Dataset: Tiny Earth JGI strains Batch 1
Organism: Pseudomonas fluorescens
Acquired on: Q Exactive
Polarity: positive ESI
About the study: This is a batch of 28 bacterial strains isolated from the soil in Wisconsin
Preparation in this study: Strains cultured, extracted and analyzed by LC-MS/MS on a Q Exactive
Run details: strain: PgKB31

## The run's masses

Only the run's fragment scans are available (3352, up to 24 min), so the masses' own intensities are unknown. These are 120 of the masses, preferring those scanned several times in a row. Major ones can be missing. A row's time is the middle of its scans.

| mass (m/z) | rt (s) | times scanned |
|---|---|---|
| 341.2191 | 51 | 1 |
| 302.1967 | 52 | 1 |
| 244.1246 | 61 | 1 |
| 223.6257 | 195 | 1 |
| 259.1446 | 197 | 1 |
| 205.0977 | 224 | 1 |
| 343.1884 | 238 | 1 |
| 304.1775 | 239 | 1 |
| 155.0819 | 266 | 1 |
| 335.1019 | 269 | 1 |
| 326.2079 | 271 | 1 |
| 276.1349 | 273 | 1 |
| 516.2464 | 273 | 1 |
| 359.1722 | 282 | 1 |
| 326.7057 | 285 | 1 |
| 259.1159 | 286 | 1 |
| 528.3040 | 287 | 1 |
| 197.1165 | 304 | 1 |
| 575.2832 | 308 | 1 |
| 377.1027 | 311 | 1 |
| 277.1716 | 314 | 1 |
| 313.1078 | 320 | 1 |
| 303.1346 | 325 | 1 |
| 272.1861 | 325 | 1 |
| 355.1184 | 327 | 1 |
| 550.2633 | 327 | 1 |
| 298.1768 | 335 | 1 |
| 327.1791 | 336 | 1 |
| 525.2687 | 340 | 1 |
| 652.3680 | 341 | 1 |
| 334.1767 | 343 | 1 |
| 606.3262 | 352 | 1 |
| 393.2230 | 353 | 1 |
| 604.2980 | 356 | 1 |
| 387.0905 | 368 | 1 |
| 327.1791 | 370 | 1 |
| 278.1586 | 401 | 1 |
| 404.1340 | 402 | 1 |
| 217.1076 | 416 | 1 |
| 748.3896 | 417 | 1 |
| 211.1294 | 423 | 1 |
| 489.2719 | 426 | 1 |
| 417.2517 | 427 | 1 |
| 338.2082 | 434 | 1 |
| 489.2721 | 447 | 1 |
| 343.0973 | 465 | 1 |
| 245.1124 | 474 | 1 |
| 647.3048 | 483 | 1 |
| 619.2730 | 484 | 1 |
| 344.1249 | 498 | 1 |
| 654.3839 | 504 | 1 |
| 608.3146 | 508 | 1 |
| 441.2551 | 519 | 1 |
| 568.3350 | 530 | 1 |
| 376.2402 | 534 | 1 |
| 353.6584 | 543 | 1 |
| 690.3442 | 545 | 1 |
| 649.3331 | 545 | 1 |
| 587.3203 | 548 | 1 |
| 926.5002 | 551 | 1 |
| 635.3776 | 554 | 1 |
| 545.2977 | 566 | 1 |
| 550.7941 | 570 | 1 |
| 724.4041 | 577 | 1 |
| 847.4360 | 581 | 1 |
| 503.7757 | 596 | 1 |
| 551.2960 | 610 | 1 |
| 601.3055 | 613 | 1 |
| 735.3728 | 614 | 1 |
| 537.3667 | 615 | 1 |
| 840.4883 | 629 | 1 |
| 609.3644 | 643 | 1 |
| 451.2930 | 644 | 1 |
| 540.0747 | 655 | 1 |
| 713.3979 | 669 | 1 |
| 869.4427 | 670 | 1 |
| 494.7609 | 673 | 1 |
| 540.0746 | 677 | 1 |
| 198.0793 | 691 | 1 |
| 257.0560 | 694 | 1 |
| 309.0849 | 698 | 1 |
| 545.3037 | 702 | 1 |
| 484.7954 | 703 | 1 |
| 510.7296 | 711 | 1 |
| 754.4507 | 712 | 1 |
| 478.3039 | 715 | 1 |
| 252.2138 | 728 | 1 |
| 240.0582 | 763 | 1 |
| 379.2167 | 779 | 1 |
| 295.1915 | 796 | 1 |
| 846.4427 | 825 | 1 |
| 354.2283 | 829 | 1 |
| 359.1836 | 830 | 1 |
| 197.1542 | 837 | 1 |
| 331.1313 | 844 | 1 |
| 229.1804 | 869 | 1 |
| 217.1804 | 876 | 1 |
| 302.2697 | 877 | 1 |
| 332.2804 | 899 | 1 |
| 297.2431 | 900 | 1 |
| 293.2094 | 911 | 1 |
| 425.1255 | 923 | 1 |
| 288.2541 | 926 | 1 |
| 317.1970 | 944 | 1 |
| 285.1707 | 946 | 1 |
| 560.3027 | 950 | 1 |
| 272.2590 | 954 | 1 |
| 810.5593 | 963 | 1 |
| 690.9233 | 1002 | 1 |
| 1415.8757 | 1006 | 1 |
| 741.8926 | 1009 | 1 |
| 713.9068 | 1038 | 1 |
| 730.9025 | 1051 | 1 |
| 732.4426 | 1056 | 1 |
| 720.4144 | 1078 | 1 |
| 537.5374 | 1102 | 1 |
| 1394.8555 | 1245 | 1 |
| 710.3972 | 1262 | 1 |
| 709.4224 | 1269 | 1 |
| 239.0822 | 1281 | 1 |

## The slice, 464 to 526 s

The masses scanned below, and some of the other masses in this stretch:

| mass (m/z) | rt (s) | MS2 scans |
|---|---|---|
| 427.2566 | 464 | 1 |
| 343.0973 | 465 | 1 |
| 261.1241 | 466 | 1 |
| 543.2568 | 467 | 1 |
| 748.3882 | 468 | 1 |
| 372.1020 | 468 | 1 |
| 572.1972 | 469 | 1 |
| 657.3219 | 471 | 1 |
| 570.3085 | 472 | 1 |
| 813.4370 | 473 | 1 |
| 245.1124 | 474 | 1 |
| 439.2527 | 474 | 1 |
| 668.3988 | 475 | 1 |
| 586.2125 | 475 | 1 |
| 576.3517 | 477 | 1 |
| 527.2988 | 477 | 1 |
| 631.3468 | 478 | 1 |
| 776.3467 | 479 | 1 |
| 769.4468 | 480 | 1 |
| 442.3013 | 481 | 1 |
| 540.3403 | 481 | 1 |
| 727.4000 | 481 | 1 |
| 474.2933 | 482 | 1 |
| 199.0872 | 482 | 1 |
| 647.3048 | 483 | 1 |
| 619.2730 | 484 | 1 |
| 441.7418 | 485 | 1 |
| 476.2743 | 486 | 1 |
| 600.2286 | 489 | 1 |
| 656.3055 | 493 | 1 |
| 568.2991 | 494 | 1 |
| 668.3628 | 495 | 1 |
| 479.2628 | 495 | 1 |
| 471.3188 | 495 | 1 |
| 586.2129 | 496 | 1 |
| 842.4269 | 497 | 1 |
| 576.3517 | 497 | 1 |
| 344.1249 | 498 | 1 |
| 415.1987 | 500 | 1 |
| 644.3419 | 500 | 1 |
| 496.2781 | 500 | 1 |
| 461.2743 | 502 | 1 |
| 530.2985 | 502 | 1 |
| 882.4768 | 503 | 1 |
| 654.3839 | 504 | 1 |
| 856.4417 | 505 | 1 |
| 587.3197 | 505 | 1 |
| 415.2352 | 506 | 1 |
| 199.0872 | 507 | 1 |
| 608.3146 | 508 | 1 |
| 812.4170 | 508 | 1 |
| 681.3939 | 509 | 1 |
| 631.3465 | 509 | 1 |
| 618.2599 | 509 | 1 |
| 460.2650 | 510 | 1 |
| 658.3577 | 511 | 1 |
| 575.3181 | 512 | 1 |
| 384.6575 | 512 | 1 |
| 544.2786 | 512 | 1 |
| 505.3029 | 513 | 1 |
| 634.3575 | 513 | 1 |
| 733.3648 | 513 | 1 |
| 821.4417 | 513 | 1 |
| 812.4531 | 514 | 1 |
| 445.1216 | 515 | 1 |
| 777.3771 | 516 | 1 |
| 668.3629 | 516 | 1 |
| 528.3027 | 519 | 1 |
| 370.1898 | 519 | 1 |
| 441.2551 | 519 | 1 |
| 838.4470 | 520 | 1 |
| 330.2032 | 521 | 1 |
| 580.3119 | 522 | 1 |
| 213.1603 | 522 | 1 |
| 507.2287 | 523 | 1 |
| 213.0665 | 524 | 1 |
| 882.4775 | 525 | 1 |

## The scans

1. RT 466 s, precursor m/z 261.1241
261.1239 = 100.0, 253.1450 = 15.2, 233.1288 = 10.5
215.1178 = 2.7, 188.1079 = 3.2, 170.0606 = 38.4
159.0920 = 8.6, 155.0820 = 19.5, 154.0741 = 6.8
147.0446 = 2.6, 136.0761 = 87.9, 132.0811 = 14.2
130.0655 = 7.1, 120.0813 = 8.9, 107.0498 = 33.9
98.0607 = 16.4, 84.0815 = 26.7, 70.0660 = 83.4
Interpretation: Likely cyclo(tyrosyl-prolyl), O=C1NC(Cc2ccc(O)cc2)C(=O)N2CCCC12 or a close isomer (C14H16N2O3, [M+H]+). Estimated probability 0.73. Class: Carboxylic acids and derivatives.
Fragment ions:
- 70.0660 C4H8N+
- 84.0815 C5H10N+
- 98.0607 C5H8NO+
- 107.0498 C7H7O+
- 120.0813 C8H10N+
- 130.0655 C9H8N+
- 132.0811 C9H10N+
- 136.0761 C8H10NO+
- 155.0820 C7H11N2O2+
- 159.0920 C10H11N2+
- 170.0606 C11H8NO+
- 233.1288 C13H17N2O2+
- 261.1239 precursor

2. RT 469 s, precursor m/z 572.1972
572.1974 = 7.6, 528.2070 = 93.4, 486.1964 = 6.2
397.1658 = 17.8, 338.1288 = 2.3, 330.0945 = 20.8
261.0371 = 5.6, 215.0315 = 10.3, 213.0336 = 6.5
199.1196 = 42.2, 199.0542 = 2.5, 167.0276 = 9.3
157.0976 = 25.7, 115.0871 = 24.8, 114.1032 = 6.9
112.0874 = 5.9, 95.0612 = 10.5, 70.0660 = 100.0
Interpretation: Precursor loses CO2 to 528.2070. Fragments with one fitting formula: 157.0976 C7H13N2O2+, 115.0871 C5H11N2O+, 114.1032 C5H12N3+, 112.0874 C5H10N3+, 95.0612 C5H7N2+. No formula scored well. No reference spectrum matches.

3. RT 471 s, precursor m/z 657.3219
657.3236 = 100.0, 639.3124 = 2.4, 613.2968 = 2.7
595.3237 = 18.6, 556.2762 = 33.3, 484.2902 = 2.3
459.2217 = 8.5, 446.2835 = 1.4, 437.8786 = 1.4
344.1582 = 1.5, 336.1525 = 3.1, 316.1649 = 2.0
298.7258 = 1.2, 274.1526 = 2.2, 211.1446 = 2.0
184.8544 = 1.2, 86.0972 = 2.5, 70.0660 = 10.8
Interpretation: Likely formula C30H46N6O9 ([M+Na]+, ion C30H46N6NaO9+). Estimated probability 0.95. Class: Polypeptides.
Fragment ions:
- 70.0660 C4H8N+
- 86.0972 C5H12N+
- 211.1446 C11H19N2O2+
- 316.1649 C15H23N3NaO3+
- 336.1525 C11H22N5O7+
- 344.1582 C13H22N5O6+
- 446.2835 C16H40N5O9+
- 459.2217 C18H31N6O8+
- 556.2762 C26H39N5NaO7+
- 595.3237 C29H44N6NaO6+
- 613.2968 C28H42N6NaO8+
- 639.3124 C30H44N6NaO8+
- 657.3236 precursor
Ranked candidates for C30H46N6O9 [M+Na]+:
- CC(C)CC(NC(=O)C1CCCN1C(=O)C1CCC(=O)N1)C(=O)N1CCCC1C(=O)N1CCCC1C(=O)NC(C(=O)O)C(C)O (in silico) 0.13
- CCC(C)C(NC(=O)C1CCCN1C(=O)C1CCC(=O)N1)C(=O)N1CCCC1C(=O)N1CCCC1C(=O)NC(C(=O)O)C(C)O (in silico) 0.07
- not listed 0.80

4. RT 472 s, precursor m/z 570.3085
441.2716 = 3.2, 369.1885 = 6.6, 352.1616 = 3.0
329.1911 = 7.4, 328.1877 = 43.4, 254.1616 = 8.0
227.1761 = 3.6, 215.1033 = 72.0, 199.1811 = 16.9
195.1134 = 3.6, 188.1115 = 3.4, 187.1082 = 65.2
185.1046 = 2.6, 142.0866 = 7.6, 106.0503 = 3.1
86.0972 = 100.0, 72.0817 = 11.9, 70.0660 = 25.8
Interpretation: Fragments with one fitting formula: 142.0866 C7H12NO2+, 86.0972 C5H12N+. Often a marker: 86.0972 (leucine or isoleucine immonium); isomers are possible. No formula scored well. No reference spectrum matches.

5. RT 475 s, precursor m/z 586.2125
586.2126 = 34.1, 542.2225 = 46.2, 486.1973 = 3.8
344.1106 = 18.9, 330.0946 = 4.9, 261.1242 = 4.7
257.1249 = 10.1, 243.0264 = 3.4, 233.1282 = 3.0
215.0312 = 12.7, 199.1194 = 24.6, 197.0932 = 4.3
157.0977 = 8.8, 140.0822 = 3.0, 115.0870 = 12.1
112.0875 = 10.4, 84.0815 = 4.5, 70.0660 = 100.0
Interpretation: Precursor loses CO2 to 542.2225. Fragments with one fitting formula: 157.0977 C7H13N2O2+, 115.0870 C5H11N2O+, 112.0875 C5H10N3+. No formula scored well. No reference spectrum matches.

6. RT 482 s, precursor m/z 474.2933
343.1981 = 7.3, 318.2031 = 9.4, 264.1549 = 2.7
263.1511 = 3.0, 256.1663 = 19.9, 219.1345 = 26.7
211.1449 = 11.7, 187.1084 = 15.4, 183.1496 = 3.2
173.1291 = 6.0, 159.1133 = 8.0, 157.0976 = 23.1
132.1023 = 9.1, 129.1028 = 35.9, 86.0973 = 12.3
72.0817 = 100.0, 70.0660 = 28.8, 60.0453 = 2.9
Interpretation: Likely formula C21H39N5O7 ([M+H]+, ion C21H40N5O7+). Estimated probability 0.71.
Fragment ions:
- 70.0660 C4H8N+
- 72.0817 C4H10N+
- 86.0973 C5H12N+
- 129.1028 C6H13N2O+
- 132.1023 C6H14NO2+
- 157.0976 C7H13N2O2+
- 159.1133 C7H15N2O2+
- 173.1291 C8H17N2O2+
- 187.1084 C8H15N2O3+
- 211.1449 C11H19N2O2+
- 219.1345 C9H19N2O4+
- 256.1663 C12H22N3O3+
- 318.2031 C14H28N3O5+
- 343.1981 C15H27N4O5+

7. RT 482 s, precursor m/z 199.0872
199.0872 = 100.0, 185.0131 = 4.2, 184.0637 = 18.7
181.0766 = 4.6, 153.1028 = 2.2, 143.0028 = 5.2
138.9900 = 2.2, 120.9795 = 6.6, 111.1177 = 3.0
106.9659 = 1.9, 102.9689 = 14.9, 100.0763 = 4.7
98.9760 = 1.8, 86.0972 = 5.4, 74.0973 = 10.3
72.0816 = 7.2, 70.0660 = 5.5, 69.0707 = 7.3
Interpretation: Likely formula C12H10N2O ([M+H]+, ion C12H11N2O+).

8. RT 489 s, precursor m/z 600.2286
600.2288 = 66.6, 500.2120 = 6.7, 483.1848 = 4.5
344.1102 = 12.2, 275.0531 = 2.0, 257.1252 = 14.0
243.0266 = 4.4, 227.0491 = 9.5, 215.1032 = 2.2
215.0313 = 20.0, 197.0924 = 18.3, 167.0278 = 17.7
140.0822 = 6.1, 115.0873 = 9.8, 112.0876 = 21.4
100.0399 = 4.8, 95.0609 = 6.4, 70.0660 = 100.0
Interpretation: Fragments with one fitting formula: 140.0822 C6H10N3O+, 115.0873 C5H11N2O+, 112.0876 C5H10N3+, 95.0609 C5H7N2+. No formula scored well. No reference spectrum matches.

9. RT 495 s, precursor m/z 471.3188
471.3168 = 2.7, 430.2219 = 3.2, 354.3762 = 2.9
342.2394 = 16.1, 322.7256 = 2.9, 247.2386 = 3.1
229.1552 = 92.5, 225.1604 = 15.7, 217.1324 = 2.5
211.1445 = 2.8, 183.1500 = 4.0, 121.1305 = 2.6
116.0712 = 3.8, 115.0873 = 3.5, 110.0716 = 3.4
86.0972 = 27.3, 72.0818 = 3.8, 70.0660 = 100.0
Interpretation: Best ion formula, uncertain: C23H43N4O6+. Estimated probability 0.51.
Fragment ions:
- 70.0660 C4H8N+
- 86.0972 C5H12N+
- 225.1604 C12H21N2O2+
- 229.1552 C11H21N2O3+
- 342.2394 C17H32N3O4+
- 471.3168 precursor

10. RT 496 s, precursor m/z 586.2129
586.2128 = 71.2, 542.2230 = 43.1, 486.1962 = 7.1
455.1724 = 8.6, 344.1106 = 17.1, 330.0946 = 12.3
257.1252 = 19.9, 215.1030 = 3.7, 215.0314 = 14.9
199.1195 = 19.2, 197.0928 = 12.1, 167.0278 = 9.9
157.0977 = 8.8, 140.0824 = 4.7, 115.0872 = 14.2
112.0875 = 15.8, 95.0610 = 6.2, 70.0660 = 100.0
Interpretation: Precursor loses CO2 to 542.2230. Fragments with one fitting formula: 157.0977 C7H13N2O2+, 115.0872 C5H11N2O+, 112.0875 C5H10N3+, 95.0610 C5H7N2+. No formula scored well. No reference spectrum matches.

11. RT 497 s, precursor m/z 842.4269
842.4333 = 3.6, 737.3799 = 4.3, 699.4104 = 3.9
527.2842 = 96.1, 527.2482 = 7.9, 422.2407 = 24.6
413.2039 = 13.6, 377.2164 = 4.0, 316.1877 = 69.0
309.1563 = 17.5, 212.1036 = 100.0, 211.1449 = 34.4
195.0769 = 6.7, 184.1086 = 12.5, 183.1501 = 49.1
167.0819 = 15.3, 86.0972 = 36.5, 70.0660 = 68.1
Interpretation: Best ion formula, uncertain: C36H60N9O14+. Estimated probability 0.84.
Fragment ions:
- 70.0660 C4H8N+
- 86.0972 C5H12N+
- 167.0819 C8H11N2O2+
- 183.1501 C10H19N2O+
- 184.1086 C8H14N3O2+
- 195.0769 C9H11N2O3+
- 211.1449 C11H19N2O2+
- 212.1036 C9H14N3O3+
- 316.1877 C14H26N3O5+
- 842.4333 precursor

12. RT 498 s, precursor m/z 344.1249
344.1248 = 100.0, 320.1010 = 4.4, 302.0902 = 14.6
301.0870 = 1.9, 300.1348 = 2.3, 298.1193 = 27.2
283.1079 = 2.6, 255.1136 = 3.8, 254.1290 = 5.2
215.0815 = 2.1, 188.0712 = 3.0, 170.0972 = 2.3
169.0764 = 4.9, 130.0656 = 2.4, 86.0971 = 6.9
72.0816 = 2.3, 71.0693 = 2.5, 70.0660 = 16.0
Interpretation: Best ion formula, uncertain: C17H18N3O5+. Estimated probability 0.82.
Fragment ions:
- 70.0660 C4H8N+
- 72.0816 C4H10N+
- 86.0971 C5H12N+
- 130.0656 C9H8N+
- 169.0764 C11H9N2+
- 170.0972 C12H12N+
- 188.0712 C11H10NO2+
- 215.0815 C12H11N2O2+
- 254.1290 C15H16N3O+
- 255.1136 C15H15N2O2+
- 283.1079 C16H15N2O3+
- 298.1193 C16H16N3O3+
- 300.1348 C16H18N3O3+
- 302.0902 C15H14N2O5+•
- 344.1248 precursor

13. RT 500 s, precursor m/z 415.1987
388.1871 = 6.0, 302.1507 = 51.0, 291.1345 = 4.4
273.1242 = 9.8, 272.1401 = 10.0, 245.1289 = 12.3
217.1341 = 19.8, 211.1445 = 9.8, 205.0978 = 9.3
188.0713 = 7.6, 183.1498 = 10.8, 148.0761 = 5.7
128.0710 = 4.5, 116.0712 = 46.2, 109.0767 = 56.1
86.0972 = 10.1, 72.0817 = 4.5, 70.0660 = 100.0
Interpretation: Likely formula C21H26N4O5 ([M+H]+, ion C21H27N4O5+). Estimated probability 0.83.
Fragment ions:
- 70.0660 C4H8N+
- 72.0817 C4H10N+
- 86.0972 C5H12N+
- 109.0767 C6H9N2+
- 116.0712 C5H10NO2+
- 128.0710 C6H10NO2+
- 148.0761 C9H10NO+
- 183.1498 C10H19N2O+
- 188.0713 C11H10NO2+
- 205.0978 C11H13N2O2+
- 211.1445 C11H19N2O2+
- 217.1341 C13H17N2O+
- 245.1289 C14H17N2O2+
- 272.1401 C15H18N3O2+
- 273.1242 C15H17N2O3+
- 291.1345 C15H19N2O4+
- 302.1507 C16H20N3O3+
- 388.1871 C20H26N3O5+

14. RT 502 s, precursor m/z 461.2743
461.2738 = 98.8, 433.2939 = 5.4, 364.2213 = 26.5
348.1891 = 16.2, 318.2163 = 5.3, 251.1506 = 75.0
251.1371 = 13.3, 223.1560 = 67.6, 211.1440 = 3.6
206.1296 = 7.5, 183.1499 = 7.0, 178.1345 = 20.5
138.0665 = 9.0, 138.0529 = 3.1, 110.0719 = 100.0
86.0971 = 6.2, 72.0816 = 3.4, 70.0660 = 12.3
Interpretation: Likely formula C22H38N4O5 ([M+Na]+, ion C22H38N4NaO5+). Estimated probability 0.91. Class: Polypeptides. This ion alone may not settle the call.
Fragment ions:
- 70.0660 C4H8N+
- 86.0971 C5H12N+
- 110.0719 C5H8N3+
- 138.0665 C6H8N3O+
- 178.1345 C10H16N3+
- 183.1499 C10H19N2O+
- 206.1296 C11H16N3O+
- 223.1560 C11H19N4O+
- 251.1371 C11H20N2NaO3+
- 251.1506 C12H19N4O2+
- 318.2163 C16H29N3NaO2+
- 364.2213 C17H31N3NaO4+
- 461.2738 precursor

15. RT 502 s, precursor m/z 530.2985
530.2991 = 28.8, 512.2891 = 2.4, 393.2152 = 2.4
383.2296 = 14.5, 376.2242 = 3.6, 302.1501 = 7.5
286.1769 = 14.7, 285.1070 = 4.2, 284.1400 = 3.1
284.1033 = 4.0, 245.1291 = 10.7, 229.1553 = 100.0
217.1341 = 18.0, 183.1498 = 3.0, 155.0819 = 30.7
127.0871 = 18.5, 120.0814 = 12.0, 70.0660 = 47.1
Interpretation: [M+H]+ of C27H39N5O6; a weak lead is CCC(C)C(NC(=O)C1CCCN1C(=O)CNC(=O)C1CCCN1C(=O)C(N)Cc1ccccc1)C(=O)O or something close to it. Estimated probability 0.53.
Fragment ions:
- 70.0660 C4H8N+
- 120.0814 C8H10N+
- 127.0871 C6H11N2O+
- 155.0819 C7H11N2O2+
- 217.1341 C13H17N2O+
- 229.1553 C11H21N2O3+
- 245.1291 C14H17N2O2+
- 286.1769 C13H24N3O4+
- 302.1501 C16H20N3O3+
- 383.2296 C18H31N4O5+
- 530.2991 precursor
Ranked candidates for C27H39N5O6 [M+H]+:
- CCC(C)C(NC(=O)C1CCCN1C(=O)CNC(=O)C1CCCN1C(=O)C(N)Cc1ccccc1)C(=O)O 0.26
- CC(C)CC(NC(=O)C1CCCN1C(=O)CNC(=O)C1CCCN1C(=O)C(N)Cc1ccccc1)C(=O)O (in silico) 0.04
- not listed 0.70

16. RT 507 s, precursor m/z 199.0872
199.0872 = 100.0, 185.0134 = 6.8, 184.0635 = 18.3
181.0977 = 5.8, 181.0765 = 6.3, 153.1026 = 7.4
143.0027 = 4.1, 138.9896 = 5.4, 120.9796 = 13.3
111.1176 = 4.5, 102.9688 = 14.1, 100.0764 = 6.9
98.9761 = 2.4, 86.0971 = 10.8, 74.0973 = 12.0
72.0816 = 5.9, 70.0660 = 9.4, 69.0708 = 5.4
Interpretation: Likely formula C12H10N2O ([M+H]+, ion C12H11N2O+).

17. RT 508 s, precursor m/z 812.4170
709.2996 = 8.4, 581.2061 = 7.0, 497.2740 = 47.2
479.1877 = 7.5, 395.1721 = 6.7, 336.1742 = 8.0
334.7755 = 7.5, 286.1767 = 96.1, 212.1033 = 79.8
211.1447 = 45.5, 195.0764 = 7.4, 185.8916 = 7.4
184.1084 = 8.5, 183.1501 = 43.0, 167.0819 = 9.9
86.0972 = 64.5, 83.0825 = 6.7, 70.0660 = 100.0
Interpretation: Ion formula C35H58N9O13+; adduct and structure open. Estimated probability 0.94.
Fragment ions:
- 70.0660 C4H8N+
- 86.0972 C5H12N+
- 167.0819 C8H11N2O2+
- 183.1501 C10H19N2O+
- 184.1084 C8H14N3O2+
- 195.0764 C9H11N2O3+
- 211.1447 C11H19N2O2+
- 212.1033 C9H14N3O3+
- 286.1767 C13H24N3O4+
- 336.1742 C9H22N9O5+
- 497.2740 C22H37N6O7+

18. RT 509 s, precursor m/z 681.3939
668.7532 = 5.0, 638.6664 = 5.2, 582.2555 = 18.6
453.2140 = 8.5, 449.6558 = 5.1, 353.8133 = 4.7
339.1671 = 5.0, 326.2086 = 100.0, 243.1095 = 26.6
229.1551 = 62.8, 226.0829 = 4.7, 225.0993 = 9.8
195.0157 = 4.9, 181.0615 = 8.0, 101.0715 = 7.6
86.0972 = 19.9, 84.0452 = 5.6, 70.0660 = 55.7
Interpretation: Fragments with one fitting formula: 101.0715 C4H9N2O+, 86.0972 C5H12N+, 84.0452 C4H6NO+. Often a marker: 86.0972 (leucine or isoleucine immonium); isomers are possible. No formula scored well. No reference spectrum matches.

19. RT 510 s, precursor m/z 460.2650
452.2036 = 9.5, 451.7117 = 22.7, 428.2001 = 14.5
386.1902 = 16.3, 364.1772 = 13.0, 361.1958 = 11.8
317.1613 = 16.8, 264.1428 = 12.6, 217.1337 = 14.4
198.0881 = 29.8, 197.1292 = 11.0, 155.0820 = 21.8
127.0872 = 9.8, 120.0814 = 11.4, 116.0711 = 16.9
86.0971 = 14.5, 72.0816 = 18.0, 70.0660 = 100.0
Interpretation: Fragments with one fitting formula: 155.0820 C7H11N2O2+, 127.0872 C6H11N2O+, 120.0814 C8H10N+, 116.0711 C5H10NO2+, 86.0971 C5H12N+. No formula scored well. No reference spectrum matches.

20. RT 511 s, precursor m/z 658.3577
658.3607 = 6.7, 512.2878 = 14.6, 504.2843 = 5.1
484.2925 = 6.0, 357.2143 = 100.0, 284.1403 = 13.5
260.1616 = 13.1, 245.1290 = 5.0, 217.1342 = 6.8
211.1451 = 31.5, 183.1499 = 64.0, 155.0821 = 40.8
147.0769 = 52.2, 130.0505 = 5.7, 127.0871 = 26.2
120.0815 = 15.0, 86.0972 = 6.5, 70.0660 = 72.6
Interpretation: Likely formula C32H47N7O8 ([M+H]+, ion C32H48N7O8+). Estimated probability 0.96. Class: Polypeptides.
Fragment ions:
- 70.0660 C4H8N+
- 86.0972 C5H12N+
- 120.0815 C8H10N+
- 127.0871 C6H11N2O+
- 130.0505 C5H8NO3+
- 147.0769 C5H11N2O3+
- 155.0821 C7H11N2O2+
- 183.1499 C10H19N2O+
- 211.1451 C11H19N2O2+
- 217.1342 C13H17N2O+
- 245.1290 C14H17N2O2+
- 260.1616 C11H22N3O4+
- 284.1403 C16H18N3O2+
- 357.2143 C16H29N4O5+
- 504.2843 C25H38N5O6+
- 512.2878 C27H38N5O5+
- 658.3607 precursor

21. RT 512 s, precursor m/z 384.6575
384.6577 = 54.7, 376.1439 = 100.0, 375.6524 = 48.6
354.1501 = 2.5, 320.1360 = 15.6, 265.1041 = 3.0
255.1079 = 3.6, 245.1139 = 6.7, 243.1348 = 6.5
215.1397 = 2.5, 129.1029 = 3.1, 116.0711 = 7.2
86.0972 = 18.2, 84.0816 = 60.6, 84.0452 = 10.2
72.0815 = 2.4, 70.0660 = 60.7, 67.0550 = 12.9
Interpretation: Fragments with one fitting formula: 116.0711 C5H10NO2+, 86.0972 C5H12N+, 84.0816 C5H10N+, 84.0452 C4H6NO+. Often a marker: 86.0972 (leucine or isoleucine immonium), 84.0816 (lysine or pipecolate immonium); isomers are possible. No formula scored well. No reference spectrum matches.

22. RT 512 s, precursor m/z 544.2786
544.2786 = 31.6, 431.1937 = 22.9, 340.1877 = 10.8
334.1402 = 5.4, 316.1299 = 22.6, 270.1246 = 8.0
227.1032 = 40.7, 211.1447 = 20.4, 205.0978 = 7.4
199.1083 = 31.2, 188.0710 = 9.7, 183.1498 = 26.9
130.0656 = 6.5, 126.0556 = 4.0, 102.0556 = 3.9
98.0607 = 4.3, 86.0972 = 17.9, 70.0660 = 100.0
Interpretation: Likely formula C27H37N5O7 ([M+H]+, ion C27H38N5O7+). Estimated probability 1.00. Class: Polypeptides.
Fragment ions:
- 70.0660 C4H8N+
- 86.0972 C5H12N+
- 98.0607 C5H8NO+
- 130.0656 C9H8N+
- 183.1498 C10H19N2O+
- 188.0710 C11H10NO2+
- 199.1083 C9H15N2O3+
- 205.0978 C11H13N2O2+
- 211.1447 C11H19N2O2+
- 227.1032 C10H15N2O4+
- 270.1246 C15H16N3O2+
- 316.1299 C16H18N3O4+
- 334.1402 C16H20N3O5+
- 340.1877 C16H26N3O5+
- 431.1937 C21H27N4O6+
- 544.2786 precursor
Ranked candidates for C27H37N5O7 [M+H]+:
- CC(C)CC(N)C(=O)N1CCCC1C(=O)NC(CCC(=O)O)C(=O)NC(Cc1c[nH]c2ccccc12)C(=O)O (in silico) 0.09
- CCC(C)C(N)C(=O)N1CCCC1C(=O)NC(CCC(=O)O)C(=O)NC(Cc1c[nH]c2ccccc12)C(=O)O (in silico) 0.06
- not listed 0.85

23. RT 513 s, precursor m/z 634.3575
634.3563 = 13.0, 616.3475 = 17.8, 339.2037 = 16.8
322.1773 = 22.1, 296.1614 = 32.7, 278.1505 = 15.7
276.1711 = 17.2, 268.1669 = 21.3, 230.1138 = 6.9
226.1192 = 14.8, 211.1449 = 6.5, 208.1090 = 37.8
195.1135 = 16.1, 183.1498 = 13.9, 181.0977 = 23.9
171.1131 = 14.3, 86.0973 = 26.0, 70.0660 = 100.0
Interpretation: Likely formula C30H47N7O8 ([M+H]+, ion C30H48N7O8+). Estimated probability 0.98. Class: Carboxylic acids and derivatives.
Fragment ions:
- 70.0660 C4H8N+
- 86.0973 C5H12N+
- 171.1131 C8H15N2O2+
- 181.0977 C9H13N2O2+
- 183.1498 C10H19N2O+
- 195.1135 C10H15N2O2+
- 208.1090 C10H14N3O2+
- 211.1449 C11H19N2O2+
- 226.1192 C10H16N3O3+
- 230.1138 C9H16N3O4+
- 268.1669 C13H22N3O3+
- 276.1711 C15H22N3O2+
- 278.1505 C14H20N3O3+
- 296.1614 C14H22N3O4+
- 322.1773 C16H24N3O4+
- 339.2037 C16H27N4O4+
- 616.3475 C30H46N7O7+
- 634.3563 precursor

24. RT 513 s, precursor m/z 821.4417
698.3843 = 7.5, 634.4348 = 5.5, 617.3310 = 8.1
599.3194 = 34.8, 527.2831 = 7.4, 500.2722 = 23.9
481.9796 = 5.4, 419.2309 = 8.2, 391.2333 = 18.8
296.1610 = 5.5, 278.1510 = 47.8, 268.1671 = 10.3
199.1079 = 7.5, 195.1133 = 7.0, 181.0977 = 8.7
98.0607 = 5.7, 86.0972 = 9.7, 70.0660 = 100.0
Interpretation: Best ion formula, uncertain: C38H61N8O12+. Estimated probability 0.60.
Fragment ions:
- 70.0660 C4H8N+
- 86.0972 C5H12N+
- 98.0607 C5H8NO+
- 181.0977 C9H13N2O2+
- 195.1133 C10H15N2O2+
- 199.1079 C9H15N2O3+
- 268.1671 C13H22N3O3+
- 278.1510 C14H20N3O3+
- 296.1610 C14H22N3O4+
- 391.2333 C19H35O8+

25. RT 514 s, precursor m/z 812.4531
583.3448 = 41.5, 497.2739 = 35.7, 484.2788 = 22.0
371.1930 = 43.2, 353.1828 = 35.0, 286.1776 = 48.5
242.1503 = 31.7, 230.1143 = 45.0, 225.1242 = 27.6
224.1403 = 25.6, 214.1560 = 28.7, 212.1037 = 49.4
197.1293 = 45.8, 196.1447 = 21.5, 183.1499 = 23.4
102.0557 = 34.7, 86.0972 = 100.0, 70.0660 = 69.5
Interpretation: Likely formula C36H61N9O12 ([M+H]+, ion C36H62N9O12+). Estimated probability 0.94.
Fragment ions:
- 70.0660 C4H8N+
- 86.0972 C5H12N+
- 102.0557 C4H8NO2+
- 183.1499 C10H19N2O+
- 196.1447 C10H18N3O+
- 197.1293 C10H17N2O2+
- 212.1037 C9H14N3O3+
- 214.1560 C10H20N3O2+
- 224.1403 C11H18N3O2+
- 225.1242 C11H17N2O3+
- 230.1143 C9H16N3O4+
- 242.1503 C11H20N3O3+
- 497.2739 C22H37N6O7+

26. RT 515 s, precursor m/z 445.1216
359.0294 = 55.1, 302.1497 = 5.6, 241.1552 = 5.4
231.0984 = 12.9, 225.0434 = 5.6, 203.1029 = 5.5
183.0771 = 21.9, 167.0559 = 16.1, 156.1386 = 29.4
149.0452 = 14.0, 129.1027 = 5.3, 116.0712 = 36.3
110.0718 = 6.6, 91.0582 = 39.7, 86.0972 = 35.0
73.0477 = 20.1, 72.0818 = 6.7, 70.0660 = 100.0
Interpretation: Fragments with one fitting formula: 156.1386 C9H18NO+, 149.0452 C5H9O5+, 129.1027 C6H13N2O+, 116.0712 C5H10NO2+, 110.0718 C5H8N3+, 86.0972 C5H12N+. Often a marker: 86.0972 (leucine or isoleucine immonium); isomers are possible. No formula scored well. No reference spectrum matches.

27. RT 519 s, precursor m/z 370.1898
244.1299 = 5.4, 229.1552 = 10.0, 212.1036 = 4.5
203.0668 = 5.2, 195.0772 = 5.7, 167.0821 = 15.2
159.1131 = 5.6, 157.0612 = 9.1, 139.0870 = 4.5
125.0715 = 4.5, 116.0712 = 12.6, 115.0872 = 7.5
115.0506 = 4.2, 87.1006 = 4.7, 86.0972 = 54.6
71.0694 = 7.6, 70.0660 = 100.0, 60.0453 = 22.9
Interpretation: Fragments with one fitting formula: 167.0821 C8H11N2O2+, 159.1131 C7H15N2O2+, 157.0612 C6H9N2O3+, 116.0712 C5H10NO2+, 115.0872 C5H11N2O+, 86.0972 C5H12N+. Often a marker: 86.0972 (leucine or isoleucine immonium); isomers are possible. No formula scored well. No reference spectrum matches.

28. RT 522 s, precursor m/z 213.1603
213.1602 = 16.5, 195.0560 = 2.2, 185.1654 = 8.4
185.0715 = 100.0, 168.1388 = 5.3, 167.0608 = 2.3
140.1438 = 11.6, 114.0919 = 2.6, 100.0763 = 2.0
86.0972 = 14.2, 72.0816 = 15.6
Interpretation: Best ion formula, uncertain: C11H21N2O2+. Possibly formed in the source.

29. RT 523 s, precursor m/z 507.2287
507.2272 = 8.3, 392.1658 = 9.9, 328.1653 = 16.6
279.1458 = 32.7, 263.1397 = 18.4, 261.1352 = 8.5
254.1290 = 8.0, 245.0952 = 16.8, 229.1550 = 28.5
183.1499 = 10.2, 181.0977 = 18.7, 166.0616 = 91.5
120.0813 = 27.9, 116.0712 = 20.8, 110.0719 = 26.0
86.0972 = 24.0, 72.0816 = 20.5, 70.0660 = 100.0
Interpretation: Fragments with one fitting formula: 120.0813 C8H10N+, 116.0712 C5H10NO2+, 110.0719 C5H8N3+, 86.0972 C5H12N+. Often a marker: 120.0813 (phenylalanine immonium), 110.0719 (histidine immonium), 86.0972 (leucine or isoleucine immonium); isomers are possible. No formula scored well. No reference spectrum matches.

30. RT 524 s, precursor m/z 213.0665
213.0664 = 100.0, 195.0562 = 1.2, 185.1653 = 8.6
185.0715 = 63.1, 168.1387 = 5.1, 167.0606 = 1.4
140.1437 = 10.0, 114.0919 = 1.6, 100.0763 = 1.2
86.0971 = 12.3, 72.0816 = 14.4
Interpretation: Likely formula C12H8N2O2 ([M+H]+, ion C12H9N2O2+). The call may need more than this one scan. Estimated probability 0.70.
Fragment ions:
- 185.0715 C11H9N2O+
- 213.0664 precursor
Ranked candidates for C12H8N2O2 [M+H]+:
- 9H-pyrido[3,4-b]indole-3-carboxylic acid, O=C(O)c1cc2c(cn1)[nH]c1ccccc12 0.25
- 9H-Pyrido[3,4-b]indole-1-carboxylic acid, O=C(O)c1nccc2c1[nH]c1ccccc12 0.03
- not listed 0.72

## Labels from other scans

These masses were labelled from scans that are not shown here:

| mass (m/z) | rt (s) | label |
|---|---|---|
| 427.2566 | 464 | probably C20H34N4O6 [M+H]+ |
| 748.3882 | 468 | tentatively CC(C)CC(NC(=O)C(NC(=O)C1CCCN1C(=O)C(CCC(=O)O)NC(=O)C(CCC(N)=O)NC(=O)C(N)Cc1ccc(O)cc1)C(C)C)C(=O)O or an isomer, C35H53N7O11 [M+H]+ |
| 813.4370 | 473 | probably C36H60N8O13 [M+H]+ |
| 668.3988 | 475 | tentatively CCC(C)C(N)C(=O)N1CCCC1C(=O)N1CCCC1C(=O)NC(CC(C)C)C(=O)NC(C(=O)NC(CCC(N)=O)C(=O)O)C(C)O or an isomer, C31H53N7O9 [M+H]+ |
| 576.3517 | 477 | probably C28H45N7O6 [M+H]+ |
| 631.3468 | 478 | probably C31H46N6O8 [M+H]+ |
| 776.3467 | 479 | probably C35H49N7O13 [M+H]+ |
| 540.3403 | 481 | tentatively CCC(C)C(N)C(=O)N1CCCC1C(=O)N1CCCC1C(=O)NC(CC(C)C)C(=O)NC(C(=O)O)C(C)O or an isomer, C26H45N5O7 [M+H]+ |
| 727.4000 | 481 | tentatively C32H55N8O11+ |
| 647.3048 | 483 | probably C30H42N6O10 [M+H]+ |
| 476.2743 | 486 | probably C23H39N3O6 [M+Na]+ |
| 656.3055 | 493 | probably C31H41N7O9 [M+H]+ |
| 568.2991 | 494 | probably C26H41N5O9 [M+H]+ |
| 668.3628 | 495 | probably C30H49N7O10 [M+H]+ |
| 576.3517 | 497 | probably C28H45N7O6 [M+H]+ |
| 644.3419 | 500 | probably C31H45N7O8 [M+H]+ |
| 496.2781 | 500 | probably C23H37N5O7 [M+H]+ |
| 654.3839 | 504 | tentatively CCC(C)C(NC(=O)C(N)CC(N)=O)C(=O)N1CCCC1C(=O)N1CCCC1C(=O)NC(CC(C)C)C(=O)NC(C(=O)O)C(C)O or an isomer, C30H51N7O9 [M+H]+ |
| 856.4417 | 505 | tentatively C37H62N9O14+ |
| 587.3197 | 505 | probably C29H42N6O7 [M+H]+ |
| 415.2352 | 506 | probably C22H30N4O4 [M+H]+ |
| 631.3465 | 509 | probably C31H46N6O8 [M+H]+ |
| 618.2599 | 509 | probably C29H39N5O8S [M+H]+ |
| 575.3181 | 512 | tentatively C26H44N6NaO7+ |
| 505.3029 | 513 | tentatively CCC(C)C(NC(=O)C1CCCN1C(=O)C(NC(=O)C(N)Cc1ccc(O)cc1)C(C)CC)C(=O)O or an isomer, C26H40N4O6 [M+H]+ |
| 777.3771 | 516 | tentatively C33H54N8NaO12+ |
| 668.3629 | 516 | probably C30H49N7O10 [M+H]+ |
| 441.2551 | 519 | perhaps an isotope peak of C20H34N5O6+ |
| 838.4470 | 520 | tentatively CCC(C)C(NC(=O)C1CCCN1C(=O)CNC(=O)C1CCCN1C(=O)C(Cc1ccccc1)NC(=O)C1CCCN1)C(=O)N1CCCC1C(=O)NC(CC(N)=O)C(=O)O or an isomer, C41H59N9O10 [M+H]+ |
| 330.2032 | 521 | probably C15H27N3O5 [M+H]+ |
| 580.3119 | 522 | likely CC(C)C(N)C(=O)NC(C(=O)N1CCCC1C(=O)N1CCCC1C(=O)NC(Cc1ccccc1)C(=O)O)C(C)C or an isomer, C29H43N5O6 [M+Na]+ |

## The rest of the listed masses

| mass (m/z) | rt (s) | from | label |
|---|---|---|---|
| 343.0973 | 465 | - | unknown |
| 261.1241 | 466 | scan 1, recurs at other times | likely cyclo(tyrosyl-prolyl) or an isomer, C14H16N2O3 [M+H]+ (perhaps background, or a peak's tail) |
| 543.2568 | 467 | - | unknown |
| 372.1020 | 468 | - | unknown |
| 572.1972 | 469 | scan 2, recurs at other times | unknown (perhaps background, or a peak's tail) |
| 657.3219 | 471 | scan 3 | probably C30H46N6O9 [M+Na]+ |
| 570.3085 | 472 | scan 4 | unknown |
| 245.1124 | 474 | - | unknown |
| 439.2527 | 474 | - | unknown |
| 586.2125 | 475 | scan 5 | unknown |
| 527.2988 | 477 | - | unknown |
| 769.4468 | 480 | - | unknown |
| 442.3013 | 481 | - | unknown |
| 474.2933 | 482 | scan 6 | probably C21H39N5O7 [M+H]+ |
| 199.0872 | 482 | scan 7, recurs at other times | probably C12H10N2O [M+H]+ (perhaps background, or a peak's tail) |
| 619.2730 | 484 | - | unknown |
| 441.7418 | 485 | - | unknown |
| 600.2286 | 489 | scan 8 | unknown |
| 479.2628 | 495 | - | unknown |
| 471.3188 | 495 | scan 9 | tentatively C23H43N4O6+ |
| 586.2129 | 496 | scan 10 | unknown |
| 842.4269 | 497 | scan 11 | tentatively C36H60N9O14+ |
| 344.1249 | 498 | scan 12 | tentatively C17H18N3O5+ |
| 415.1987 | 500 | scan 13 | probably C21H26N4O5 [M+H]+ |
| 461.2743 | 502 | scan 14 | probably C22H38N4O5 [M+Na]+ |
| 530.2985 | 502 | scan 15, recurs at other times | tentatively CCC(C)C(NC(=O)C1CCCN1C(=O)CNC(=O)C1CCCN1C(=O)C(N)Cc1ccccc1)C(=O)O or an isomer, C27H39N5O6 [M+H]+ (perhaps background, or a peak's tail) |
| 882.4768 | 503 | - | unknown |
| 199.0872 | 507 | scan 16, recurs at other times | probably C12H10N2O [M+H]+ (perhaps background, or a peak's tail) |
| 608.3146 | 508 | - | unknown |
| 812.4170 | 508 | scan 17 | C35H58N9O13+ |
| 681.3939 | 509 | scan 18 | unknown |
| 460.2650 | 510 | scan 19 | unknown |
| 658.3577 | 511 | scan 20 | probably C32H47N7O8 [M+H]+ |
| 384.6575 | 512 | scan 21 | unknown |
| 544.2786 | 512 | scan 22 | probably C27H37N5O7 [M+H]+ |
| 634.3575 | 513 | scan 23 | probably C30H47N7O8 [M+H]+ |
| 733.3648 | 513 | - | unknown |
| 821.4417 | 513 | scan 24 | tentatively C38H61N8O12+ |
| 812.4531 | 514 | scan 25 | probably C36H61N9O12 [M+H]+ |
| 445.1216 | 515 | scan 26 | unknown |
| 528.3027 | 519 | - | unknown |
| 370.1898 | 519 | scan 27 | unknown |
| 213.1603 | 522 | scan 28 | tentatively C11H21N2O2+ |
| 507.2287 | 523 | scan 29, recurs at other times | unknown (perhaps background, or a peak's tail) |
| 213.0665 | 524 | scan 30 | probably C12H8N2O2 [M+H]+ |
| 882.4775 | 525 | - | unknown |